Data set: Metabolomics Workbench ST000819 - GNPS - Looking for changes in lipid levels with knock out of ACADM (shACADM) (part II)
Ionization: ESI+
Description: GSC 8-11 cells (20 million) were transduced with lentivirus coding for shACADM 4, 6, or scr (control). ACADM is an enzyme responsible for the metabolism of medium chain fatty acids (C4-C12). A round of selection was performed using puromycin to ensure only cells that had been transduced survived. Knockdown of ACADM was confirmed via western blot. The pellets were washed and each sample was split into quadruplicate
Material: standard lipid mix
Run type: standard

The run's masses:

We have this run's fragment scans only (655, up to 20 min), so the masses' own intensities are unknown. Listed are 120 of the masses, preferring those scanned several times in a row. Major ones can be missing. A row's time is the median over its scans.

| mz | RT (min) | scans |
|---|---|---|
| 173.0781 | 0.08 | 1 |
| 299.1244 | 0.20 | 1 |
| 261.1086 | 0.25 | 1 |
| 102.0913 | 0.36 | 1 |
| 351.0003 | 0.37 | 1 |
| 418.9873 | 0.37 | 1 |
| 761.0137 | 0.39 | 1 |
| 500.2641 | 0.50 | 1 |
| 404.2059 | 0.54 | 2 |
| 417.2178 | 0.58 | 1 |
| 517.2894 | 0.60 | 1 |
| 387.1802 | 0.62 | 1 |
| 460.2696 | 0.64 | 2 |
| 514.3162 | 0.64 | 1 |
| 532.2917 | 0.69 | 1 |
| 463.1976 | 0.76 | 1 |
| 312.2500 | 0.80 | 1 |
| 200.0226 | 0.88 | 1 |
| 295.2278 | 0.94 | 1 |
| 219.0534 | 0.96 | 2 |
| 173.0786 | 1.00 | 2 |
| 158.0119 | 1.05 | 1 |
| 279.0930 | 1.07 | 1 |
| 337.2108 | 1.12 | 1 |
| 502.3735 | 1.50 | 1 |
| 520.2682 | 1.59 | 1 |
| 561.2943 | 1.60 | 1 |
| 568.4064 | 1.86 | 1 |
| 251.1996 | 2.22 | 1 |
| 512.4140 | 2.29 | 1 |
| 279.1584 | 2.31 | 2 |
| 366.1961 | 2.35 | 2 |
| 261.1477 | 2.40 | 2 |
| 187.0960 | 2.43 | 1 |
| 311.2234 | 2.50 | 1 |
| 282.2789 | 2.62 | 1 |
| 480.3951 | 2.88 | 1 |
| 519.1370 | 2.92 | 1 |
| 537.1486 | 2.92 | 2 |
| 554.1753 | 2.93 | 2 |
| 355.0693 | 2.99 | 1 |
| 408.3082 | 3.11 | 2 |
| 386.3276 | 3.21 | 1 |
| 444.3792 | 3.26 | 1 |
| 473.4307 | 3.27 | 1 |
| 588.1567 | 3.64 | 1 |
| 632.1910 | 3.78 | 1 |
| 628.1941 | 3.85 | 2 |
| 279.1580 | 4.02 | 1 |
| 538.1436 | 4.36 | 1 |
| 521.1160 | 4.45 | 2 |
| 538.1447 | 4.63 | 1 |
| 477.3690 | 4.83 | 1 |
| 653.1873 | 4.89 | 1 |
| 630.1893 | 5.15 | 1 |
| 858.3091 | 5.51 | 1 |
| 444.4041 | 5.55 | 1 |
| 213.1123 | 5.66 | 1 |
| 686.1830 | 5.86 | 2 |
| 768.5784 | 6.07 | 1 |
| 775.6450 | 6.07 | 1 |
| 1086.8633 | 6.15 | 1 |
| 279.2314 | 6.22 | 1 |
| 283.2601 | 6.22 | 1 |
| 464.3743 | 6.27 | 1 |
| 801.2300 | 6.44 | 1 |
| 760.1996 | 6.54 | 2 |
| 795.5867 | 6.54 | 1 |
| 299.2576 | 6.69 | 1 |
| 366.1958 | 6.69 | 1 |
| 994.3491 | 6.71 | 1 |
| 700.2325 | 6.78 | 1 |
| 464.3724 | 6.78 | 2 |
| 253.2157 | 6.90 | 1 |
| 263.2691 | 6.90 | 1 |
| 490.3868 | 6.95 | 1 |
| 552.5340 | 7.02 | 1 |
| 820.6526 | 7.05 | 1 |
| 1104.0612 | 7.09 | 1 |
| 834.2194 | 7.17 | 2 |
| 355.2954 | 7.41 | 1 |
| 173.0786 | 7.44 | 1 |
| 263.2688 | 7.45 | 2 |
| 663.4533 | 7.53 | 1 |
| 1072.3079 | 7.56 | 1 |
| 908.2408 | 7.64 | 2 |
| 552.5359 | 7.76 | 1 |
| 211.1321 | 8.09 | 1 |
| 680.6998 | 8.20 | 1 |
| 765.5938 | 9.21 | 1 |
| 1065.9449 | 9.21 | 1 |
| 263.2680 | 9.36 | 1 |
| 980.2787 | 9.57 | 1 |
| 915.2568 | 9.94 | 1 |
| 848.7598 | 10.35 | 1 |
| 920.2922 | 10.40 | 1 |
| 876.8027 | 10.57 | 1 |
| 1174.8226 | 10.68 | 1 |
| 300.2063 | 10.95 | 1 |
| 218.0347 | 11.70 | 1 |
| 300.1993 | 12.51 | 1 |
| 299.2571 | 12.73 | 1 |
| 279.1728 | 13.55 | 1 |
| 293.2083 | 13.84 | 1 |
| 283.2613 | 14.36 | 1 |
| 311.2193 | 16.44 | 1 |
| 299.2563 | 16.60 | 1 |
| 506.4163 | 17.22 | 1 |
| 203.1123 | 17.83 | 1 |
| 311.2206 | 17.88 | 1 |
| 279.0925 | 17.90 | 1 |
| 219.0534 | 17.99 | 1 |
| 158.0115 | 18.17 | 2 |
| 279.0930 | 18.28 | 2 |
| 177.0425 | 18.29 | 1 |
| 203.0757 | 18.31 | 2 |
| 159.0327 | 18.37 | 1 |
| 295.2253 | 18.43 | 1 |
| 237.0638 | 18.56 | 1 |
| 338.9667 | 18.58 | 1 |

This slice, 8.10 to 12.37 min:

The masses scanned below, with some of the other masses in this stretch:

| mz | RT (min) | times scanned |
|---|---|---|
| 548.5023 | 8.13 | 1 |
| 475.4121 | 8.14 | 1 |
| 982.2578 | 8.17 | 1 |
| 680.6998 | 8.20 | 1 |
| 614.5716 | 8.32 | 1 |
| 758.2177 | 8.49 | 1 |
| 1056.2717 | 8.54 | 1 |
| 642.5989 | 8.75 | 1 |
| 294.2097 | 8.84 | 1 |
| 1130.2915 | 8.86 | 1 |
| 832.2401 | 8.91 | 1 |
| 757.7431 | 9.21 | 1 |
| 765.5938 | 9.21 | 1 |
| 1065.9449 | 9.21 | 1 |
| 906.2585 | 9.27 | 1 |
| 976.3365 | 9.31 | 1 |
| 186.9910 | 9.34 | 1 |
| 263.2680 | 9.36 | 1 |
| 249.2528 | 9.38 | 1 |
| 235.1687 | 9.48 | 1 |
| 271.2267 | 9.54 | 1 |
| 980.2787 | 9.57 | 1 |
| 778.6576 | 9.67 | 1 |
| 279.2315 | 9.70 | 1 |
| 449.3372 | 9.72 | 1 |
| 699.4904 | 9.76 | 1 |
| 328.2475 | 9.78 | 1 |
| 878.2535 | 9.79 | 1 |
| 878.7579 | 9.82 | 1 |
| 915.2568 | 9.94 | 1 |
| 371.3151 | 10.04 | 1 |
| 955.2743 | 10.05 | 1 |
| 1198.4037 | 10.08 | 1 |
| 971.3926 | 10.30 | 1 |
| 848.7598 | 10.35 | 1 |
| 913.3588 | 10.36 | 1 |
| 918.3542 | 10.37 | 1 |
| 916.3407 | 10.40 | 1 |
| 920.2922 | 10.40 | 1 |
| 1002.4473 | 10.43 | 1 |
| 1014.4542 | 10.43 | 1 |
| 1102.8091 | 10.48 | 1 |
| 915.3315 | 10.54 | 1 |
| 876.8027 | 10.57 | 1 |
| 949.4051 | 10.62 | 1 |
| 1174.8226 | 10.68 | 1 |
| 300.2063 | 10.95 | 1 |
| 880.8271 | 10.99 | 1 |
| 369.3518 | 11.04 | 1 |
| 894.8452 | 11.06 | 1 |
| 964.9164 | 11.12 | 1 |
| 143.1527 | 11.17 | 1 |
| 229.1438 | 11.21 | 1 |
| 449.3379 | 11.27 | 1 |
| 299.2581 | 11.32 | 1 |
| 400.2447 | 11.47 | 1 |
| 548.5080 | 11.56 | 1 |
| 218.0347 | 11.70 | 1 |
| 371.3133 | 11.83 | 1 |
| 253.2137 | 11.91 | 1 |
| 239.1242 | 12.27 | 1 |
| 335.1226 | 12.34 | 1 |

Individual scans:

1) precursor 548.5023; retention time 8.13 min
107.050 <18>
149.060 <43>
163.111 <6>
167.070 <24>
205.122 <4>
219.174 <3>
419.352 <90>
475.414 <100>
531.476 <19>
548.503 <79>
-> Ion formula C35H66NO3+; adduct and structure open. Likely class: Fatty Acyls.
Peak formulas, by exact mass: 107.050 C7H7O+ | 149.060 C9H9O2+ | 163.111 C11H15O+ | 167.070 C9H11O3+ | 419.352 C27H47O3+ | 475.414 C31H55O3+ (C4H11N lost) | 531.476 C35H63O3+ (NH3 lost) | 548.503 precursor

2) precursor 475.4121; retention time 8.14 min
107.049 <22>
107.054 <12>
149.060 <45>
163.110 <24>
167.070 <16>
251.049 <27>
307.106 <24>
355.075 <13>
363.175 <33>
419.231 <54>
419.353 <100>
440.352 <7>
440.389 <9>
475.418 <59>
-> Ion formula C31H55O3+; adduct and structure open. A better scan would help confirm this.

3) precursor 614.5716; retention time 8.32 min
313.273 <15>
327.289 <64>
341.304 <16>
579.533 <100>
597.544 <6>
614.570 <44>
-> Level 3: DG 17:0_17:0 | C37H72O5 | [M+NH4]+.
Peak formulas, by exact mass: 313.273 C19H37O3+ | 327.289 C20H39O3+ | 341.304 C21H41O3+ | 579.533 C37H71O4+ (H2O + NH3 lost) | 597.544 C37H73O5+ (NH3 lost) | 614.570 precursor

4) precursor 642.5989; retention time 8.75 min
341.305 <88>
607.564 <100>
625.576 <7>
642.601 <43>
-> Fragments are those of a diacylglycerol. Mass fits DG 18:0_18:0, C39H76O5, as [M+NH4]+.
Peak formulas, by exact mass: 341.305 C21H41O3+ | 607.564 C39H75O4+ (H2O + NH3 lost) | 625.576 C39H77O5+ (NH3 lost) | 642.601 precursor

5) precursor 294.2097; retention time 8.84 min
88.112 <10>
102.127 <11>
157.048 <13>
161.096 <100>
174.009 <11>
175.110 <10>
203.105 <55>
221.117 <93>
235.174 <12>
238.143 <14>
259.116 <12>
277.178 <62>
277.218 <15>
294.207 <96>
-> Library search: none. Formula: undetermined. Low-mass fragments fit 102.127 C6H16N+, 88.112 C5H14N+.

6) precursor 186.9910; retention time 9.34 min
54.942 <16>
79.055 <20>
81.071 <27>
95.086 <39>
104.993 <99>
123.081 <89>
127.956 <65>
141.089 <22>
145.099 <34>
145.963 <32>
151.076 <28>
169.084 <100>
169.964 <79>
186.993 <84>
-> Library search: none. Formula: undetermined. Precursor loses NH3 to 169.964.

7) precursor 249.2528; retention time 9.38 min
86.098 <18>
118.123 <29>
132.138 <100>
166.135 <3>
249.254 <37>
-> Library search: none. Formula: undetermined. Low-mass fragments fit 132.138 C7H18NO+, 118.123 C6H16NO+.

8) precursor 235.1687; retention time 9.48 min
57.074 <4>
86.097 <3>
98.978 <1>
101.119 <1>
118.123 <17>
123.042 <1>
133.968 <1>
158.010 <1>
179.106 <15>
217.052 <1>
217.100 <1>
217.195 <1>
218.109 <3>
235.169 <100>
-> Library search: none. Formula: undetermined. Precursor loses C4H8 to 179.106. Low-mass fragments fit 86.097 C5H12N+. Often a marker: 86.097 (leucine or isoleucine immonium); isomers are possible.

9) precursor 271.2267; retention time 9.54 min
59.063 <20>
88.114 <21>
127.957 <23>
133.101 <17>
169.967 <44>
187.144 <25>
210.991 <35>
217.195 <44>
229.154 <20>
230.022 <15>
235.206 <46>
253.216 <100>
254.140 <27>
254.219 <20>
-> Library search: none. Formula: undetermined. Precursor loses H2O to 253.216, 2 H2O to 235.206, 3 H2O to 217.195.

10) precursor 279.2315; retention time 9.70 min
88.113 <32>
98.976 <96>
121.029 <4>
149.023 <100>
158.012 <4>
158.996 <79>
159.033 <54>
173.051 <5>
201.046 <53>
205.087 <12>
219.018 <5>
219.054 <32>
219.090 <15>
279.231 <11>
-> Best ion formula, uncertain: C18H31O2+. The call may need more than this one scan. Much of the strong signal is not assigned to this ion.

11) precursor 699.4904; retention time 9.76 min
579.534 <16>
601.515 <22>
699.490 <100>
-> Likely formula C37H73O8P ([M+Na]+, ion C37H73NaO8P+). Likely class: Glycerophospholipids.
Peak formulas, by exact mass: 579.534 C35H72NaO4+ | 601.515 C37H70NaO4+ (H3PO4 lost) | 699.490 precursor

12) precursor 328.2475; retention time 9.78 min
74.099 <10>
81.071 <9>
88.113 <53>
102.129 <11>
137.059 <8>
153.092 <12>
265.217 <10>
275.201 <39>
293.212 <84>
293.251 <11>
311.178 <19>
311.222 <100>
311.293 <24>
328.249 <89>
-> Best ion formula, uncertain: C18H34NO4+.
Peak formulas, by exact mass: 81.071 C6H9+ | 137.059 C8H9O2+ | 153.092 C9H13O2+ | 265.217 C17H29O2+ (CH5NO2 lost) | 275.201 C18H27O2+ (2 H2O + NH3 lost) | 293.212 C18H29O3+ (H2O + NH3 lost) | 311.222 C18H31O4+ (NH3 lost) | 328.249 precursor

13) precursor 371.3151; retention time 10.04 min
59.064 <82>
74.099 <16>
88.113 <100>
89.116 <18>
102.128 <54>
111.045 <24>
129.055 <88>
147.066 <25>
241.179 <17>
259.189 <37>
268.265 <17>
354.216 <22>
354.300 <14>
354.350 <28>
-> Best ion formula, uncertain: C22H43O4+.

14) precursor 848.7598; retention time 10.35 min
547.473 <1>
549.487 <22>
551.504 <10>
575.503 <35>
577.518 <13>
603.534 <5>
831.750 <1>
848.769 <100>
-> Best ion formula, uncertain: C53H102NO6+.
Peak formulas, by exact mass: 549.487 C35H65O4+ | 551.504 C35H67O4+ | 575.503 C37H67O4+ | 577.518 C37H69O4+ | 603.534 C39H71O4+ | 848.769 precursor

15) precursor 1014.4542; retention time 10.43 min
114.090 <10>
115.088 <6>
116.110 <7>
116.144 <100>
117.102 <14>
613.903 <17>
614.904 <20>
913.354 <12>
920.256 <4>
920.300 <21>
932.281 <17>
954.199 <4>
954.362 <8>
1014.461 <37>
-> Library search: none. Formula: undetermined. Low-mass fragments fit 117.102 C5H13N2O+, 116.144 C7H18N+.

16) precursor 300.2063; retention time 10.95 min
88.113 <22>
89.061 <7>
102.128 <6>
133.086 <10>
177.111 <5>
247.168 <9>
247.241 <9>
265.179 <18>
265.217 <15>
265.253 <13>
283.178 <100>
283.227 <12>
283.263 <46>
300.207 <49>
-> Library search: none. Formula: undetermined. Low-mass fragments fit 102.128 C6H16N+, 89.061 C4H9O2+, 88.113 C5H14N+.

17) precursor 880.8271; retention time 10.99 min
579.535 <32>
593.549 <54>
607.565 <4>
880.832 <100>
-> Likely formula C55H106O6 ([M+NH4]+, ion C55H110NO6+). Likely class: Glycerolipids.
Peak formulas, by exact mass: 579.535 C37H71O4+ | 593.549 C38H73O4+ | 607.565 C39H75O4+ | 880.832 precursor

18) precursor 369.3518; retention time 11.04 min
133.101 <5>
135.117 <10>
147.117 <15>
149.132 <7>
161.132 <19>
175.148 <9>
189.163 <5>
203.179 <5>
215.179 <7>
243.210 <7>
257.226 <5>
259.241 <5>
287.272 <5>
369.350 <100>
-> Ion formula C27H45+; adduct and structure open. Likely class: Steroids and steroid derivatives.
Peak formulas, by exact mass: 133.101 C10H13+ | 135.117 C10H15+ | 147.117 C11H15+ | 149.132 C11H17+ | 161.132 C12H17+ | 175.148 C13H19+ | 189.163 C14H21+ | 203.179 C15H23+ | 215.179 C16H23+ | 243.210 C18H27+ | 257.226 C19H29+ | 259.241 C19H31+ | 287.272 C21H35+ (C6H10 lost) | 369.350 precursor

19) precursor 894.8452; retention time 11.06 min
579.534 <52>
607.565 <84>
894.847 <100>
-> Likely formula C56H108O6 ([M+NH4]+, ion C56H112NO6+). Likely class: Glycerolipids.
Peak formulas, by exact mass: 579.534 C37H71O4+ | 607.565 C39H75O4+ | 894.847 precursor

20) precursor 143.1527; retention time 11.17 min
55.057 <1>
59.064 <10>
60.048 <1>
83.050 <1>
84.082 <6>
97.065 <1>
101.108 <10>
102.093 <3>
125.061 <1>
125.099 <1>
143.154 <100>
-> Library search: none. Formula: undetermined.

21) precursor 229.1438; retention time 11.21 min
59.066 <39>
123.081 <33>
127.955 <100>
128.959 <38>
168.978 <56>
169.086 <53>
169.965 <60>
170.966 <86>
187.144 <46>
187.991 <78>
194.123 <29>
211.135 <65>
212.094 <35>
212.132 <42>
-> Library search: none. Formula: undetermined.

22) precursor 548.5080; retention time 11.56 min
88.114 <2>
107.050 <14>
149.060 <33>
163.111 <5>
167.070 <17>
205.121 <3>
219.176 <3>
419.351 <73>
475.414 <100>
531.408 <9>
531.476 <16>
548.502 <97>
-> Likely Irganox 1076, CCCCCCCCCCCCCCCCCCOC(=O)CCc1cc(C(C)(C)C)c(O)c(C(C)(C)C)c1 or a close isomer (C35H62O3, [M+NH4]+). Likely class: Fatty Acyls.
Peak formulas, by exact mass: 107.050 C7H7O+ | 149.060 C9H9O2+ | 163.111 C11H15O+ | 167.070 C9H11O3+ | 419.351 C27H47O3+ | 475.414 C31H55O3+ (C4H11N lost) | 531.476 C35H63O3+ (NH3 lost) | 548.502 precursor
Possible structures for C35H62O3 [M+NH4]+ (probability): Irganox 1076, CCCCCCCCCCCCCCCCCCOC(=O)CCc1cc(C(C)(C)C)c(O)c(C(C)(C)C)c1 (0.41) | none of these (0.59)

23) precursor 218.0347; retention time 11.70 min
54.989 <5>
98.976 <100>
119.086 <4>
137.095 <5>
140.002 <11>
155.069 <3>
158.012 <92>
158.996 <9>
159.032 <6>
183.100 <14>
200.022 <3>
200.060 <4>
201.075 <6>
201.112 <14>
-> Probably not a sample metabolite as such: calcium adduct ion, CaC6H12NO5+.

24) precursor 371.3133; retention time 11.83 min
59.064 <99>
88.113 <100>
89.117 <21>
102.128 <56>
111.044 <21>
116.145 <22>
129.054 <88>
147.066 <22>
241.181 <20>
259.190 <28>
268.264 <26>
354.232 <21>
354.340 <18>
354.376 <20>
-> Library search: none. Formula: undetermined. Low-mass fragments fit 102.128 C6H16N+.

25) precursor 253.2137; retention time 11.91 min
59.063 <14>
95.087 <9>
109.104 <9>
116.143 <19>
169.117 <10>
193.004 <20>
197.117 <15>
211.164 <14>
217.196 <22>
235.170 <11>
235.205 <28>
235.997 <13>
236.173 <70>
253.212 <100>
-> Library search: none. Formula: undetermined. Low-mass fragments fit 116.143 C7H18N+.

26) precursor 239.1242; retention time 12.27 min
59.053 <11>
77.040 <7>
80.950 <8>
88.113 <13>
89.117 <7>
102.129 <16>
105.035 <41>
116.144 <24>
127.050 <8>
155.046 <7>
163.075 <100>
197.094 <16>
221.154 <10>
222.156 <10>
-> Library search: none. Formula: undetermined. Low-mass fragments fit 88.113 C5H14N+.

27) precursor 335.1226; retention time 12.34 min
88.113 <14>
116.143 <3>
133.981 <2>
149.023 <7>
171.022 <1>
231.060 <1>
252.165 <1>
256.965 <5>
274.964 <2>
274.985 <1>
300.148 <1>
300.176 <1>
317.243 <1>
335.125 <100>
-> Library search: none. Formula: undetermined. Low-mass fragments fit 116.143 C7H18N+, 88.113 C5H14N+.

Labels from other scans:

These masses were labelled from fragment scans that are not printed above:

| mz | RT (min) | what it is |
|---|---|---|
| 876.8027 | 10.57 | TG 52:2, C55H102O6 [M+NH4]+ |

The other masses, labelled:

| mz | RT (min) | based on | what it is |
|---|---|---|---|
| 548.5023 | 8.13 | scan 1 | C35H66NO3+ |
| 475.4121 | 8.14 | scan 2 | probably C31H55O3+ |
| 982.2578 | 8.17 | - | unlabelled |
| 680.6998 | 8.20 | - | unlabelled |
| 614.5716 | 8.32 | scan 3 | DG 17:0_17:0, C37H72O5 [M+NH4]+ |
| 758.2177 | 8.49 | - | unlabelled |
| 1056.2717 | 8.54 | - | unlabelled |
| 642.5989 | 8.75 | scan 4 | DG 18:0_18:0, C39H76O5 [M+NH4]+ |
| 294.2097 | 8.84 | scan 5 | unlabelled |
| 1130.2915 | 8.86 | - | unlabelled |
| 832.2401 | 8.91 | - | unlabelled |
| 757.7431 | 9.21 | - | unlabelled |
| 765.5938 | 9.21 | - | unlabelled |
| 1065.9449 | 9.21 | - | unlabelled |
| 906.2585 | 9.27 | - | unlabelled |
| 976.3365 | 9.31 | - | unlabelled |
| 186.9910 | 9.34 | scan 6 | unlabelled |
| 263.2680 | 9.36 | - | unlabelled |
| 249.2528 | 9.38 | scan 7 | unlabelled |
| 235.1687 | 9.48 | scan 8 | unlabelled |
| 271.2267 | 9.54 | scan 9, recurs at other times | unlabelled (perhaps background, or a peak's tail) |
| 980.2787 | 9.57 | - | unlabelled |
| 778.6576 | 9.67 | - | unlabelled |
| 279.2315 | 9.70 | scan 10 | tentatively C18H31O2+ (the spectrum may be mixed) |
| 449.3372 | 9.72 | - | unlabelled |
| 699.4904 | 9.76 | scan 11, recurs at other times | probably C37H73O8P [M+Na]+ (perhaps background, or a peak's tail) |
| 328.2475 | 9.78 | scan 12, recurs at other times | tentatively C18H34NO4+ (perhaps background, or a peak's tail) |
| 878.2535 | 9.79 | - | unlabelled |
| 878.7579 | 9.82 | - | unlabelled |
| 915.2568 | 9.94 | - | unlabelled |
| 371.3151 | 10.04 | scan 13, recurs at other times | tentatively C22H43O4+ (perhaps background, or a peak's tail) |
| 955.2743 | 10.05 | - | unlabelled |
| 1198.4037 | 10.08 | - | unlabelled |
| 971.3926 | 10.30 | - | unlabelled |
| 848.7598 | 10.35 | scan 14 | tentatively C53H102NO6+ |
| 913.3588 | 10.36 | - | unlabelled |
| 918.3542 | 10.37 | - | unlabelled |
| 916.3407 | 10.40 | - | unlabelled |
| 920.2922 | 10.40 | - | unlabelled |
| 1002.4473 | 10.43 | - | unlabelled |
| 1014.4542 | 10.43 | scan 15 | unlabelled |
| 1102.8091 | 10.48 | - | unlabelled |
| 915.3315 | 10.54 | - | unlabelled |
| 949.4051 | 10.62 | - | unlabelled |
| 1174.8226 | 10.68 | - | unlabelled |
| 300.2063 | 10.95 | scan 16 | unlabelled |
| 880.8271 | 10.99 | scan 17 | probably C55H106O6 [M+NH4]+ |
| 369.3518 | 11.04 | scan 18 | C27H45+ |
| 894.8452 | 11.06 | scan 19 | probably C56H108O6 [M+NH4]+ |
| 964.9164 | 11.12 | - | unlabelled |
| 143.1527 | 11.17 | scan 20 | unlabelled |
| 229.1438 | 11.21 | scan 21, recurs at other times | unlabelled (perhaps background, or a peak's tail) |
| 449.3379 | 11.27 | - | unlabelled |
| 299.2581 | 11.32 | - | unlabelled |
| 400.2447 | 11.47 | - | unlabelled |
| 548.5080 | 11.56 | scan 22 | likely Irganox 1076 or an isomer, C35H62O3 [M+NH4]+, usually a lab contaminant |
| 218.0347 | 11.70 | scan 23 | probably a calcium adduct ion |
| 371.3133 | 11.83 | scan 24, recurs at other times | unlabelled (perhaps background, or a peak's tail) |
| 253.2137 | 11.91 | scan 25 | unlabelled |
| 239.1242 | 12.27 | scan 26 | unlabelled |
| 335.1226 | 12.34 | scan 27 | unlabelled |